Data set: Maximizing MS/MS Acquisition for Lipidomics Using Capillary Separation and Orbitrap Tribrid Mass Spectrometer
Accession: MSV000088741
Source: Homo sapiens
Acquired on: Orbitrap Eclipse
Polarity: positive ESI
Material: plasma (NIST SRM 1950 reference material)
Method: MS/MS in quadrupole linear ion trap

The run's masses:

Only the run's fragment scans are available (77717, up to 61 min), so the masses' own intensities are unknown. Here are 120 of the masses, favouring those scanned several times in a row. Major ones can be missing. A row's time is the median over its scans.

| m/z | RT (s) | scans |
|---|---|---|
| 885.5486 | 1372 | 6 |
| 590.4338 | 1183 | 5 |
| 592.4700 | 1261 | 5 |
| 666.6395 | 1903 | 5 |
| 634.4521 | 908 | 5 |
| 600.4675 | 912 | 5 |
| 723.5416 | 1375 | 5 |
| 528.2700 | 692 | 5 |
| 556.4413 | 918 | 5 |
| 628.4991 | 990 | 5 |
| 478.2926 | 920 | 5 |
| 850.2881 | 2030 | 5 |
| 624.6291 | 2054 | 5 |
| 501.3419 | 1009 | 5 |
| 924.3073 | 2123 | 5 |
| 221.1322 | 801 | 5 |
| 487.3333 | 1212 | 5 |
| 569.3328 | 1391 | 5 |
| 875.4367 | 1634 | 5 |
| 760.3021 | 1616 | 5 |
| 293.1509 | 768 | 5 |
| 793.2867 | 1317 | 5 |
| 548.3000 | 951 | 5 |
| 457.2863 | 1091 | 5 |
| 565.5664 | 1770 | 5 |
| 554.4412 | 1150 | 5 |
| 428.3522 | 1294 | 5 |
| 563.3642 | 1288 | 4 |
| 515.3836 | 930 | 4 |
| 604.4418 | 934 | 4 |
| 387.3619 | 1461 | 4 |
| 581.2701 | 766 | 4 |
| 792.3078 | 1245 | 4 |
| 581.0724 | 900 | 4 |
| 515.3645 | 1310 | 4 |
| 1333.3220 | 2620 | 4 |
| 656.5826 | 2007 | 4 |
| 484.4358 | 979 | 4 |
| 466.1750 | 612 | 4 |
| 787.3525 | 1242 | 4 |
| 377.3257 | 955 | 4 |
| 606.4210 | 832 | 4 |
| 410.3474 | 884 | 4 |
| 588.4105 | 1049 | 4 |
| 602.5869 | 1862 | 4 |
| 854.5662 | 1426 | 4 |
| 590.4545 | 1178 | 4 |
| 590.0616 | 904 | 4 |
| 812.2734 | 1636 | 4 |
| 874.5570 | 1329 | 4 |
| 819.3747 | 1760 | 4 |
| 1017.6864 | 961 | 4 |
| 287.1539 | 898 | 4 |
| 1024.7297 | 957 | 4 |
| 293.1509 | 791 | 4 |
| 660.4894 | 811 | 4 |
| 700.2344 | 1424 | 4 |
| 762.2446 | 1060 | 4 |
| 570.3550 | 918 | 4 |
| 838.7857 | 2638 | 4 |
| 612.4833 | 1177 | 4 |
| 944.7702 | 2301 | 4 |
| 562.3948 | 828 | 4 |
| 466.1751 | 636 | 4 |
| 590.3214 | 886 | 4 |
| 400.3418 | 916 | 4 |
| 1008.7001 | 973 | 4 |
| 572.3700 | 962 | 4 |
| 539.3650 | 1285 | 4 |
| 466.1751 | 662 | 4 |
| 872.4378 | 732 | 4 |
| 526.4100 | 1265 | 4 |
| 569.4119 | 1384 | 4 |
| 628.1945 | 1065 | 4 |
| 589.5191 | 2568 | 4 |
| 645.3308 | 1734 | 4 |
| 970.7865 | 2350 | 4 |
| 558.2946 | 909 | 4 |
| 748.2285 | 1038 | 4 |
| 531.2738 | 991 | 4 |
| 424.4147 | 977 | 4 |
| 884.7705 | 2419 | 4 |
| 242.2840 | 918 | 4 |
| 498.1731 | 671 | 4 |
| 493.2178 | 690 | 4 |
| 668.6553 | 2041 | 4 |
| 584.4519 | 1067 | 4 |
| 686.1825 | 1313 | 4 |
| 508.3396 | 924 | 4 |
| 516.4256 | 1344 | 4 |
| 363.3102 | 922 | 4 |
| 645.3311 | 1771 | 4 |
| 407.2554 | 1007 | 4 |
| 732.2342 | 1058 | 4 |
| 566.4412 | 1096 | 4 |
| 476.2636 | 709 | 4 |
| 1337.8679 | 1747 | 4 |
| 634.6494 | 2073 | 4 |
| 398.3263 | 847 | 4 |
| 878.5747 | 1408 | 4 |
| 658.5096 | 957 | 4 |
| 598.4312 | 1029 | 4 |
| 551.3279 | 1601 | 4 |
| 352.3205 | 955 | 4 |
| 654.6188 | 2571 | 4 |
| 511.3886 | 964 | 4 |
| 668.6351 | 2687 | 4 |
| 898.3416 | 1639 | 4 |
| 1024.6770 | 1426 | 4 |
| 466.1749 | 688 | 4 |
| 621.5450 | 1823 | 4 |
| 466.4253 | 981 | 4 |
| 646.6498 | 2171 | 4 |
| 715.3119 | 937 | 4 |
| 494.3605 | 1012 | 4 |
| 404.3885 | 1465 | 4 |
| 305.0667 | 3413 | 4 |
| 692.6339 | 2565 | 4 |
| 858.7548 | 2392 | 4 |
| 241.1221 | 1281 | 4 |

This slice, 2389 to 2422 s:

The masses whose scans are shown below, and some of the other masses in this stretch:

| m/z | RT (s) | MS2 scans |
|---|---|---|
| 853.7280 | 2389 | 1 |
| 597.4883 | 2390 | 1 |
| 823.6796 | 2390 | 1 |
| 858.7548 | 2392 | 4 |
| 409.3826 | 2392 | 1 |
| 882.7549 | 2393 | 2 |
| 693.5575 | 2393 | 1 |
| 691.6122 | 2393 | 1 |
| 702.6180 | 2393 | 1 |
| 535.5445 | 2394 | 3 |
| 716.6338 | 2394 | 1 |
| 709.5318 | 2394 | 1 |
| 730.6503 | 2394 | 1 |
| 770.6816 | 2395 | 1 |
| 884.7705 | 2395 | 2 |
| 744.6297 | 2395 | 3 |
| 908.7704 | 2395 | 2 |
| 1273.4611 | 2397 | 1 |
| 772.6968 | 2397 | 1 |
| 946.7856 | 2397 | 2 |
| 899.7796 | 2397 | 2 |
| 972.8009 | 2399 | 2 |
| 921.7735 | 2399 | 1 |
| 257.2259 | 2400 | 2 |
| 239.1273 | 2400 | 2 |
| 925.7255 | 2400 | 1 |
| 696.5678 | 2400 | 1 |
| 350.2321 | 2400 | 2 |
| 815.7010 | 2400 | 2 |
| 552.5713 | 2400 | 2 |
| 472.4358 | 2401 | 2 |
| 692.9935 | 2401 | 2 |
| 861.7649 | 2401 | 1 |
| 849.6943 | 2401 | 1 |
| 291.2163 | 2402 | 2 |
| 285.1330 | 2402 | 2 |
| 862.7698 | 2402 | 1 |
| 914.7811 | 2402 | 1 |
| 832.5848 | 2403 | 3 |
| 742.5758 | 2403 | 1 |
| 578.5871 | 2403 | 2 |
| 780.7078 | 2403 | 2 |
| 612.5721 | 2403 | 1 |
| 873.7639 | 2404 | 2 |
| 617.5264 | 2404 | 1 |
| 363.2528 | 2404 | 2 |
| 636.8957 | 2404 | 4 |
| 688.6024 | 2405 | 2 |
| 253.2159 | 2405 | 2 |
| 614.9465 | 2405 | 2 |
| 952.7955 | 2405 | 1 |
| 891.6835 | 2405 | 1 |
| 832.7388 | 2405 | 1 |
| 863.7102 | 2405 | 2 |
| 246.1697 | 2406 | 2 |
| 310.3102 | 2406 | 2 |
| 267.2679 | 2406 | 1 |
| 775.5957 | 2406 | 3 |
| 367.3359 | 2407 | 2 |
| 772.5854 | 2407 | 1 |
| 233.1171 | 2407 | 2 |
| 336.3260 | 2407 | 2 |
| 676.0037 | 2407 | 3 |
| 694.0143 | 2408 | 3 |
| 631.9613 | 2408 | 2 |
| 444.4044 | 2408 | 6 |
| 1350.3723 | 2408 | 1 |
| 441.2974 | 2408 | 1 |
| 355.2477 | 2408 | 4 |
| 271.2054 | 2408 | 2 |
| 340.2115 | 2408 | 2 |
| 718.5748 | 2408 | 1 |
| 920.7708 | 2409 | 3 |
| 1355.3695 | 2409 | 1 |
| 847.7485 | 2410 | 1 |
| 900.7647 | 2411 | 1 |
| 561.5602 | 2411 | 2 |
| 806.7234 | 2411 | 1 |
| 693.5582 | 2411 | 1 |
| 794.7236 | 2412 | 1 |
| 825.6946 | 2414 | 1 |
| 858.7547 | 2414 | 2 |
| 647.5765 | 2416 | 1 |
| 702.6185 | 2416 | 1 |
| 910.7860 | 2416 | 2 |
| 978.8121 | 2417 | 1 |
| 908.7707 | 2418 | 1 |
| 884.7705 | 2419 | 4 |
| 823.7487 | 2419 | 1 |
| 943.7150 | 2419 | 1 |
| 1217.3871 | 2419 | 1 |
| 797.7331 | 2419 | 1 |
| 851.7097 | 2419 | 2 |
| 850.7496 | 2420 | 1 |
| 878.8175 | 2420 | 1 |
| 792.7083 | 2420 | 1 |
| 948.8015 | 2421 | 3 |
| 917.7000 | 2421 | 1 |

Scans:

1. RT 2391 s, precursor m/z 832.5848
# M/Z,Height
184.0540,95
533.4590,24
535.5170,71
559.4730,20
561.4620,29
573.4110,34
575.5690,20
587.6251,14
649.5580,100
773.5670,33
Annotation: Ion formula probably C48H83NO8P+. This scan alone may not settle the call.

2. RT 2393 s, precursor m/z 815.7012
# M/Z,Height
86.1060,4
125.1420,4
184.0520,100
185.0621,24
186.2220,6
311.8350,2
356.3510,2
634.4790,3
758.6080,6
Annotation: Ion formula probably C47H96N2O6P+.
Fragment ions:
  m/z 186.2220 C12H28N+

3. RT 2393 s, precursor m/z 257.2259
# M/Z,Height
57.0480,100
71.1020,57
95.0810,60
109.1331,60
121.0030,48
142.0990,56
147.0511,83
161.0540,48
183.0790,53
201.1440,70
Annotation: Formula: undetermined. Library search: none.

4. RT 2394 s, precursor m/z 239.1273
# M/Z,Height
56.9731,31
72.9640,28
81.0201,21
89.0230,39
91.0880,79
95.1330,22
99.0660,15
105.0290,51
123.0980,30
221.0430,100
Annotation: Formula: undetermined. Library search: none.

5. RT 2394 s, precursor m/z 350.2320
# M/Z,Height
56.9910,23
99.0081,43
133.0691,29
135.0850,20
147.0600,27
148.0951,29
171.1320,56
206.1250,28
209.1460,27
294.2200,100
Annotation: Ion formula probably C20H32NO4+. Some main peaks are unassigned, so the spectrum may be mixed.

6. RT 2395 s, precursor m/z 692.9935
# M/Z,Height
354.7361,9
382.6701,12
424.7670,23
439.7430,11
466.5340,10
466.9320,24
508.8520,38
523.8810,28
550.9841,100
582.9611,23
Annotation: Likely inorganic or metal-containing ion.

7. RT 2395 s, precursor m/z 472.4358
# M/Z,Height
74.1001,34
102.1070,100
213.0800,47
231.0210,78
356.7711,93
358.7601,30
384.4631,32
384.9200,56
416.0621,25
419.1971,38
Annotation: Ion formula probably C28H58NO4+. Some main peaks are unassigned, so the spectrum may be mixed.

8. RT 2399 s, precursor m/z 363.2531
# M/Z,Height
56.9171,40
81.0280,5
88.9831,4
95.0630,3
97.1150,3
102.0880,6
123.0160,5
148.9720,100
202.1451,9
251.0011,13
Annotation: The ion is C22H35O4+. This scan alone may not settle the call. Some main peaks are unassigned, so the spectrum may be mixed.

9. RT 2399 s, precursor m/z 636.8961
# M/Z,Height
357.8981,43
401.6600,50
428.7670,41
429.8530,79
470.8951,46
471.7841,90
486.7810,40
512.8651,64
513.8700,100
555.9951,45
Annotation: Likely inorganic or metal-containing ion.

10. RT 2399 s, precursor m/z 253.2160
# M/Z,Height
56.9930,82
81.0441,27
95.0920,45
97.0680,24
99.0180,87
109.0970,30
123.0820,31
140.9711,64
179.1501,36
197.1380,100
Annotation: Formula: undetermined. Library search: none.

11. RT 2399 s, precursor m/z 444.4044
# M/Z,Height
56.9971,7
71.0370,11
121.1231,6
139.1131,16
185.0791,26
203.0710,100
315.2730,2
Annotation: The ion is C26H54NO4+. This scan alone may not settle the call.

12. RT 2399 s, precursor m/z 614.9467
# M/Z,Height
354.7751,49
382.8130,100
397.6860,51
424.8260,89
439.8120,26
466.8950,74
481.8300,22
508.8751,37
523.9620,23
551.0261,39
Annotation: Likely inorganic or metal-containing ion.

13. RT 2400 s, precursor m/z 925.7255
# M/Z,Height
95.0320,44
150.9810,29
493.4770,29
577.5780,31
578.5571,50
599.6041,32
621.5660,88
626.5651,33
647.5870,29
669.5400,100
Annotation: The ion is C59H98NaO6+. Another ion of the same compound would help confirm this.

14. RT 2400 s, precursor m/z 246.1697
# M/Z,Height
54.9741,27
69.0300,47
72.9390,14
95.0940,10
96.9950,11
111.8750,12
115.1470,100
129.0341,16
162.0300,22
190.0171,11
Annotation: Ion formula probably C12H24NO4+.

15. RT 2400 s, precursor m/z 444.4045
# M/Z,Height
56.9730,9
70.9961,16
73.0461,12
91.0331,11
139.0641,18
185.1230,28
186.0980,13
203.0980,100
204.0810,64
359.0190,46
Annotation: The ion is C26H54NO4+. This scan alone may not settle the call. Some main peaks are unassigned, so the spectrum may be mixed.

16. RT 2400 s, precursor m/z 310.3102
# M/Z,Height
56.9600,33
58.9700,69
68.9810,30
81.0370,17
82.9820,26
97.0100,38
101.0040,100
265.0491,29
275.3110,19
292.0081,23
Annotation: Ion formula probably C20H40NO+. This scan alone may not settle the call. Some main peaks are unassigned, so the spectrum may be mixed.

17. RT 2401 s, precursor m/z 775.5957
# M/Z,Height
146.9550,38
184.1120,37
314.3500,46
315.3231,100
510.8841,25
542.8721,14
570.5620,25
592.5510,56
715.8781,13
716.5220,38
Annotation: Ion formula probably C42H84N2O8P+.

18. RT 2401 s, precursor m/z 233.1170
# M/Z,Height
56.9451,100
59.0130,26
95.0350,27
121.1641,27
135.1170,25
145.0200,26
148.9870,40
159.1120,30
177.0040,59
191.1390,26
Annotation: Ion formula probably C14H17O3+. Some main peaks are unassigned, so the spectrum may be mixed.

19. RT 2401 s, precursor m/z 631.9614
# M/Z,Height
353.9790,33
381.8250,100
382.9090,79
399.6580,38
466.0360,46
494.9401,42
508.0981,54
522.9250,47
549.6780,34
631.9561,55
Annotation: Likely inorganic or metal-containing ion.

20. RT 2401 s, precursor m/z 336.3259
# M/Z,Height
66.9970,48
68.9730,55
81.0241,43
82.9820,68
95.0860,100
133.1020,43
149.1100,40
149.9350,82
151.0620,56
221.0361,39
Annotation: Ion formula probably C22H42NO+.

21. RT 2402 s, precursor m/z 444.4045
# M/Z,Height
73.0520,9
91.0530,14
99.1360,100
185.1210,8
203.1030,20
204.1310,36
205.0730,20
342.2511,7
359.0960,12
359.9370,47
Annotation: Ion formula probably C26H54NO4+. Some main peaks are unassigned, so the spectrum may be mixed.

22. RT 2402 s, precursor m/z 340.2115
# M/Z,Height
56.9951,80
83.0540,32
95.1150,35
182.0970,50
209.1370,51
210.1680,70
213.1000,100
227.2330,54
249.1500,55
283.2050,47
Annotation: Ion formula probably C18H30NO5+.

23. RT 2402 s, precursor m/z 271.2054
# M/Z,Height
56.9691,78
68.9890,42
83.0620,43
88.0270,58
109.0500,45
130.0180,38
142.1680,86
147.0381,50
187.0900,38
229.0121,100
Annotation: Formula: undetermined. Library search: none.

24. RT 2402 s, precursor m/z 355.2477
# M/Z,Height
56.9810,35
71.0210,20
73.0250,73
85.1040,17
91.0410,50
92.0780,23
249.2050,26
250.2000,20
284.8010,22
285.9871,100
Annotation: Ion formula probably C20H35O5+. Some main peaks are unassigned, so the spectrum may be mixed.

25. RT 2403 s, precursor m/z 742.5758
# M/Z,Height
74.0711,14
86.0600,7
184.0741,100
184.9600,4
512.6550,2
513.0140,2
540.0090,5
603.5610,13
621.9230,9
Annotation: Lipid: PC O-34:3 (C42H80NO7P, [M+H]+). Sum composition; the individual chains are not resolved.
Fragment ions:
  m/z 86.0600 C4H8NO+

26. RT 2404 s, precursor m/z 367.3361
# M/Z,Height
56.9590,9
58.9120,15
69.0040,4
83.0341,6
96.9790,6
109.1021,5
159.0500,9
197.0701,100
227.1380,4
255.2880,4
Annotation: Ion formula probably C27H43+. Possibly formed in the source. Some main peaks are unassigned, so the spectrum may be mixed.

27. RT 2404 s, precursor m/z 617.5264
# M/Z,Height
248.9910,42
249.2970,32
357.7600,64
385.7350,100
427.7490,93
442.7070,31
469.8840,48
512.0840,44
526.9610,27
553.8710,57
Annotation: Ion formula probably C41H70NaO2+. Another ion of the same compound would help confirm this. Some main peaks are unassigned, so the spectrum may be mixed.

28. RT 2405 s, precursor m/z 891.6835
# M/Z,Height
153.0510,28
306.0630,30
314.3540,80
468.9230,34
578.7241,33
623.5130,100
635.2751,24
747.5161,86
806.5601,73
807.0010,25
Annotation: Ion formula probably C55H96KO6+. Another ion of the same compound would help confirm this.

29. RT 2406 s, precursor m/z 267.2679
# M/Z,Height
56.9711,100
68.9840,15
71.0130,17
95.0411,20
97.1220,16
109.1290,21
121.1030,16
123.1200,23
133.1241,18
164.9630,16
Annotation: Formula: undetermined. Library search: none.

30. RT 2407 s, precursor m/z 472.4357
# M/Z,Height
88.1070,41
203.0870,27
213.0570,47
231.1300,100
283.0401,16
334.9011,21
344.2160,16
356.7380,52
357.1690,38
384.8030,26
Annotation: Ion formula probably C28H58NO4+. Some main peaks are unassigned, so the spectrum may be mixed.

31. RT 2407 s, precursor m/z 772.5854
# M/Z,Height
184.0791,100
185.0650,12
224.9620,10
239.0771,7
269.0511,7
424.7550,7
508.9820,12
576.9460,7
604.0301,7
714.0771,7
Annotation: Ion formula probably C43H83NO8P+. Some main peaks are unassigned, so the spectrum may be mixed.

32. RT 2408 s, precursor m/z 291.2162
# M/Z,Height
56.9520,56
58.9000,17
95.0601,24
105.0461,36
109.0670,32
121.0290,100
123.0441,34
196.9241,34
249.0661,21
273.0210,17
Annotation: Formula: undetermined. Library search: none.

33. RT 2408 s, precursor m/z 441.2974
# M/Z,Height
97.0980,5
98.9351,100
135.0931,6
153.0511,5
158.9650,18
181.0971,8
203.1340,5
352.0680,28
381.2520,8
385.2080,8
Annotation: Ion formula probably C26H42NaO4+. Another ion of the same compound would help confirm this. Some main peaks are unassigned, so the spectrum may be mixed.

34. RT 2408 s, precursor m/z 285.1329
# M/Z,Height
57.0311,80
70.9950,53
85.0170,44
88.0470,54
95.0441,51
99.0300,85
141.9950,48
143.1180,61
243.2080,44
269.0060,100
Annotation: Formula: undetermined. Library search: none.

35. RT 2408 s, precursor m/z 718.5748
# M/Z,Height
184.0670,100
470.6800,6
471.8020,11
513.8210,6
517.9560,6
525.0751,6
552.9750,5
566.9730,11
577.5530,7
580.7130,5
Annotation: Ion formula probably C40H81NO7P+. Some main peaks are unassigned, so the spectrum may be mixed.

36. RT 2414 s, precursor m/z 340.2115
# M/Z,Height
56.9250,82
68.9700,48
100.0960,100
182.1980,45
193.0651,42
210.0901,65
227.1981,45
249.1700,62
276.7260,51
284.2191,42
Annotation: Formula: undetermined. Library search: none.

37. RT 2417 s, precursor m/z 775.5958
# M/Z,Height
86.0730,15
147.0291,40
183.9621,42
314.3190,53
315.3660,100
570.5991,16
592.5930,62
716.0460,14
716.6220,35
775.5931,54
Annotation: Ion formula probably C42H84N2O8P+.

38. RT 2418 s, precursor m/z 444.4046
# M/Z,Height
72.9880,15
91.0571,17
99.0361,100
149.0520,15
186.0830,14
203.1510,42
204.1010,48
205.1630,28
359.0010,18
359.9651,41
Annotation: Ion formula probably C26H54NO4+. Some main peaks are unassigned, so the spectrum may be mixed.

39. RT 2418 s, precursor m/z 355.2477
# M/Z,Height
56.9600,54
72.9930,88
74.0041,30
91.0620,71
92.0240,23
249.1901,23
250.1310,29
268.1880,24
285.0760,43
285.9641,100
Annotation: Formula: undetermined. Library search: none.

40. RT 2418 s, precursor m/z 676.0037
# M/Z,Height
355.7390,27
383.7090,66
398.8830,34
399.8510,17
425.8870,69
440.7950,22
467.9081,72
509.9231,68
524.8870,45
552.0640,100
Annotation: Likely inorganic or metal-containing ion.

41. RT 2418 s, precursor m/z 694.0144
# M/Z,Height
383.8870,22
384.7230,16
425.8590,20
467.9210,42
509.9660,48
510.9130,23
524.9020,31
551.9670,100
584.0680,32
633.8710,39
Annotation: Likely inorganic or metal-containing ion.

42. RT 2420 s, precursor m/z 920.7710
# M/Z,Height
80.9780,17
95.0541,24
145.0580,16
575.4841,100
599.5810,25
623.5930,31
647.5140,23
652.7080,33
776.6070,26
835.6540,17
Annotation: Ion formula probably C59H102NO6+.

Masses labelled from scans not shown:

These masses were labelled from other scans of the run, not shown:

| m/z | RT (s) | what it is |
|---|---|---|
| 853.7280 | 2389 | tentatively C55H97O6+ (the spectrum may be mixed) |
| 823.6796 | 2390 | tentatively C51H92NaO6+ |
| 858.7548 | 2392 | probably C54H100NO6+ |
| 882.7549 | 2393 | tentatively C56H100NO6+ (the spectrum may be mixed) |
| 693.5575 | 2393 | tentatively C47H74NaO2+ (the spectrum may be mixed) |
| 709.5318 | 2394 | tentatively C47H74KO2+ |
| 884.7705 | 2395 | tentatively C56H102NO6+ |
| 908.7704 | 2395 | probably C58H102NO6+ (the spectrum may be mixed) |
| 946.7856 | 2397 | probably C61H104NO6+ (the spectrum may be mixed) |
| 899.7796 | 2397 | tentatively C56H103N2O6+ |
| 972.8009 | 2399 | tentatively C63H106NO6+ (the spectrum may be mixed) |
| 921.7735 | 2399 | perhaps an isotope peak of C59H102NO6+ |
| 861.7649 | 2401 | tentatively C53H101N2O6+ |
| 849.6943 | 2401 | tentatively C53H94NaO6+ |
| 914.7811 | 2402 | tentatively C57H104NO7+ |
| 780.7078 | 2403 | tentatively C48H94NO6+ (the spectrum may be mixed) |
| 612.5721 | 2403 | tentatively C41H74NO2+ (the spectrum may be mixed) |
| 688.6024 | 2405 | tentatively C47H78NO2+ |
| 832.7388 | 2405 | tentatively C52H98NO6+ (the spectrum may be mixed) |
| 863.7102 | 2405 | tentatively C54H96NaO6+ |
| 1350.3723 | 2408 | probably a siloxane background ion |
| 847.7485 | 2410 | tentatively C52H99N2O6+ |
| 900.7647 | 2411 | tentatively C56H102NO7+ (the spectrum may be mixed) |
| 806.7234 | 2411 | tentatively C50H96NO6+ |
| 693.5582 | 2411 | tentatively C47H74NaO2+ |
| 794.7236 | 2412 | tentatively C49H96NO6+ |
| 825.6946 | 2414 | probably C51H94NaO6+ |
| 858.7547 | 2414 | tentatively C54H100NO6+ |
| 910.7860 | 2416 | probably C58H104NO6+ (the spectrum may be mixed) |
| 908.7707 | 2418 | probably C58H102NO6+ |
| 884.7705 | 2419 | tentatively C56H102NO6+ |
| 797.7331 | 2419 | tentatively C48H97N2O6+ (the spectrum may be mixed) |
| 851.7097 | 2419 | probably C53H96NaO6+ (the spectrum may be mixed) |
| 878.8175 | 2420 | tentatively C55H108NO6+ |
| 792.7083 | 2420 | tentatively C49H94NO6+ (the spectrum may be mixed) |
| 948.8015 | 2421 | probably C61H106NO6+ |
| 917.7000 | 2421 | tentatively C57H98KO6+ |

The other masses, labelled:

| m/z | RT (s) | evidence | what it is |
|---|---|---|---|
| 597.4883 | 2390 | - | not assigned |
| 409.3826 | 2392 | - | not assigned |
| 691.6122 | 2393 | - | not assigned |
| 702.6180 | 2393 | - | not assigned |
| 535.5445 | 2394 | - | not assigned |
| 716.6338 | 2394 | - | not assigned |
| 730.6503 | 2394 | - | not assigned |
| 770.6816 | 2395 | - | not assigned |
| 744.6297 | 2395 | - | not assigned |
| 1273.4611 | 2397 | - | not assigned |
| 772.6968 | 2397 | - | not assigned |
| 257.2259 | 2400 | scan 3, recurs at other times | not assigned (perhaps background, or a peak's tail) |
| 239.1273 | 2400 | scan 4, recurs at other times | not assigned (perhaps background, or a peak's tail) |
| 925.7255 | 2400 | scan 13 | probably C59H98NaO6+ |
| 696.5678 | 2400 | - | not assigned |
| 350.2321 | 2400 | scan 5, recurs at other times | tentatively C20H32NO4+ (the spectrum may be mixed) (perhaps background, or a peak's tail) |
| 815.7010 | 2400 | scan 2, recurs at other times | tentatively C47H96N2O6P+ (perhaps background, or a peak's tail) |
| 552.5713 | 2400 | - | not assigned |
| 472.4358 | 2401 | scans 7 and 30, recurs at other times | tentatively C28H58NO4+ (the spectrum may be mixed) (perhaps background, or a peak's tail) |
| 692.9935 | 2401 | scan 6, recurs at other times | probably an inorganic or metal-containing ion (perhaps background, or a peak's tail) |
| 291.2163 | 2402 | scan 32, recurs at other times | not assigned (perhaps background, or a peak's tail) |
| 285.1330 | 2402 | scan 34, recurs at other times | not assigned (perhaps background, or a peak's tail) |
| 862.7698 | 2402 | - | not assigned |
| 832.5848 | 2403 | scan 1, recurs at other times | tentatively C48H83NO8P+ (perhaps background, or a peak's tail) |
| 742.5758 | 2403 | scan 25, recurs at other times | PC O-34:3, C42H80NO7P [M+H]+ (perhaps background, or a peak's tail) |
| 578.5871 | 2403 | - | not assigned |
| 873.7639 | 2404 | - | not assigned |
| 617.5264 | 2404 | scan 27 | tentatively C41H70NaO2+ (the spectrum may be mixed) |
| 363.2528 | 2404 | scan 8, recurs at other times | probably C22H35O4+ (the spectrum may be mixed) (perhaps background, or a peak's tail) |
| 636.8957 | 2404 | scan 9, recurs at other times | probably an inorganic or metal-containing ion (perhaps background, or a peak's tail) |
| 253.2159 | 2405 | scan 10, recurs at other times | not assigned (perhaps background, or a peak's tail) |
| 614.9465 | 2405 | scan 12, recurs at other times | probably an inorganic or metal-containing ion (perhaps background, or a peak's tail) |
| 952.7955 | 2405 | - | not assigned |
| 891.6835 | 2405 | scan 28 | tentatively C55H96KO6+ |
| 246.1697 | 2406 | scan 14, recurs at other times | tentatively C12H24NO4+ (perhaps background, or a peak's tail) |
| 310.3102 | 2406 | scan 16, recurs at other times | tentatively C20H40NO+ (the spectrum may be mixed) (perhaps background, or a peak's tail) |
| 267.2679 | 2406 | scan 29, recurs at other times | not assigned (perhaps background, or a peak's tail) |
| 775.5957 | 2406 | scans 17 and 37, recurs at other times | tentatively C42H84N2O8P+ (perhaps background, or a peak's tail) |
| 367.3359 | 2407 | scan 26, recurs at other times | tentatively C27H43+ (the spectrum may be mixed) (perhaps background, or a peak's tail) |
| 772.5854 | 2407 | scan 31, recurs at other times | tentatively C43H83NO8P+ (the spectrum may be mixed) (perhaps background, or a peak's tail) |
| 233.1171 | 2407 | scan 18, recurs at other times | tentatively C14H17O3+ (the spectrum may be mixed) (perhaps background, or a peak's tail) |
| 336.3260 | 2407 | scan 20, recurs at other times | tentatively C22H42NO+ (perhaps background, or a peak's tail) |
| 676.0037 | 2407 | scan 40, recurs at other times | probably an inorganic or metal-containing ion (perhaps background, or a peak's tail) |
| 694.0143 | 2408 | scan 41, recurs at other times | probably an inorganic or metal-containing ion (perhaps background, or a peak's tail) |
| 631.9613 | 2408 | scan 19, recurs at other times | probably an inorganic or metal-containing ion (perhaps background, or a peak's tail) |
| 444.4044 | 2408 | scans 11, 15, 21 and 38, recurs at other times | probably C26H54NO4+ (perhaps background, or a peak's tail) |
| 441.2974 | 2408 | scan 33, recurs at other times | tentatively C26H42NaO4+ (the spectrum may be mixed) (perhaps background, or a peak's tail) |
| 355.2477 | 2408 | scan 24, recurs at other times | tentatively C20H35O5+ (the spectrum may be mixed) (perhaps background, or a peak's tail) |
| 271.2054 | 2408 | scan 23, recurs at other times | not assigned (perhaps background, or a peak's tail) |
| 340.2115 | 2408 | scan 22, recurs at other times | tentatively C18H30NO5+ (perhaps background, or a peak's tail) |
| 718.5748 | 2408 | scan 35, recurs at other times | tentatively C40H81NO7P+ (the spectrum may be mixed) (perhaps background, or a peak's tail) |
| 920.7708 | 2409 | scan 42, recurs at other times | tentatively C59H102NO6+ (perhaps background, or a peak's tail) |
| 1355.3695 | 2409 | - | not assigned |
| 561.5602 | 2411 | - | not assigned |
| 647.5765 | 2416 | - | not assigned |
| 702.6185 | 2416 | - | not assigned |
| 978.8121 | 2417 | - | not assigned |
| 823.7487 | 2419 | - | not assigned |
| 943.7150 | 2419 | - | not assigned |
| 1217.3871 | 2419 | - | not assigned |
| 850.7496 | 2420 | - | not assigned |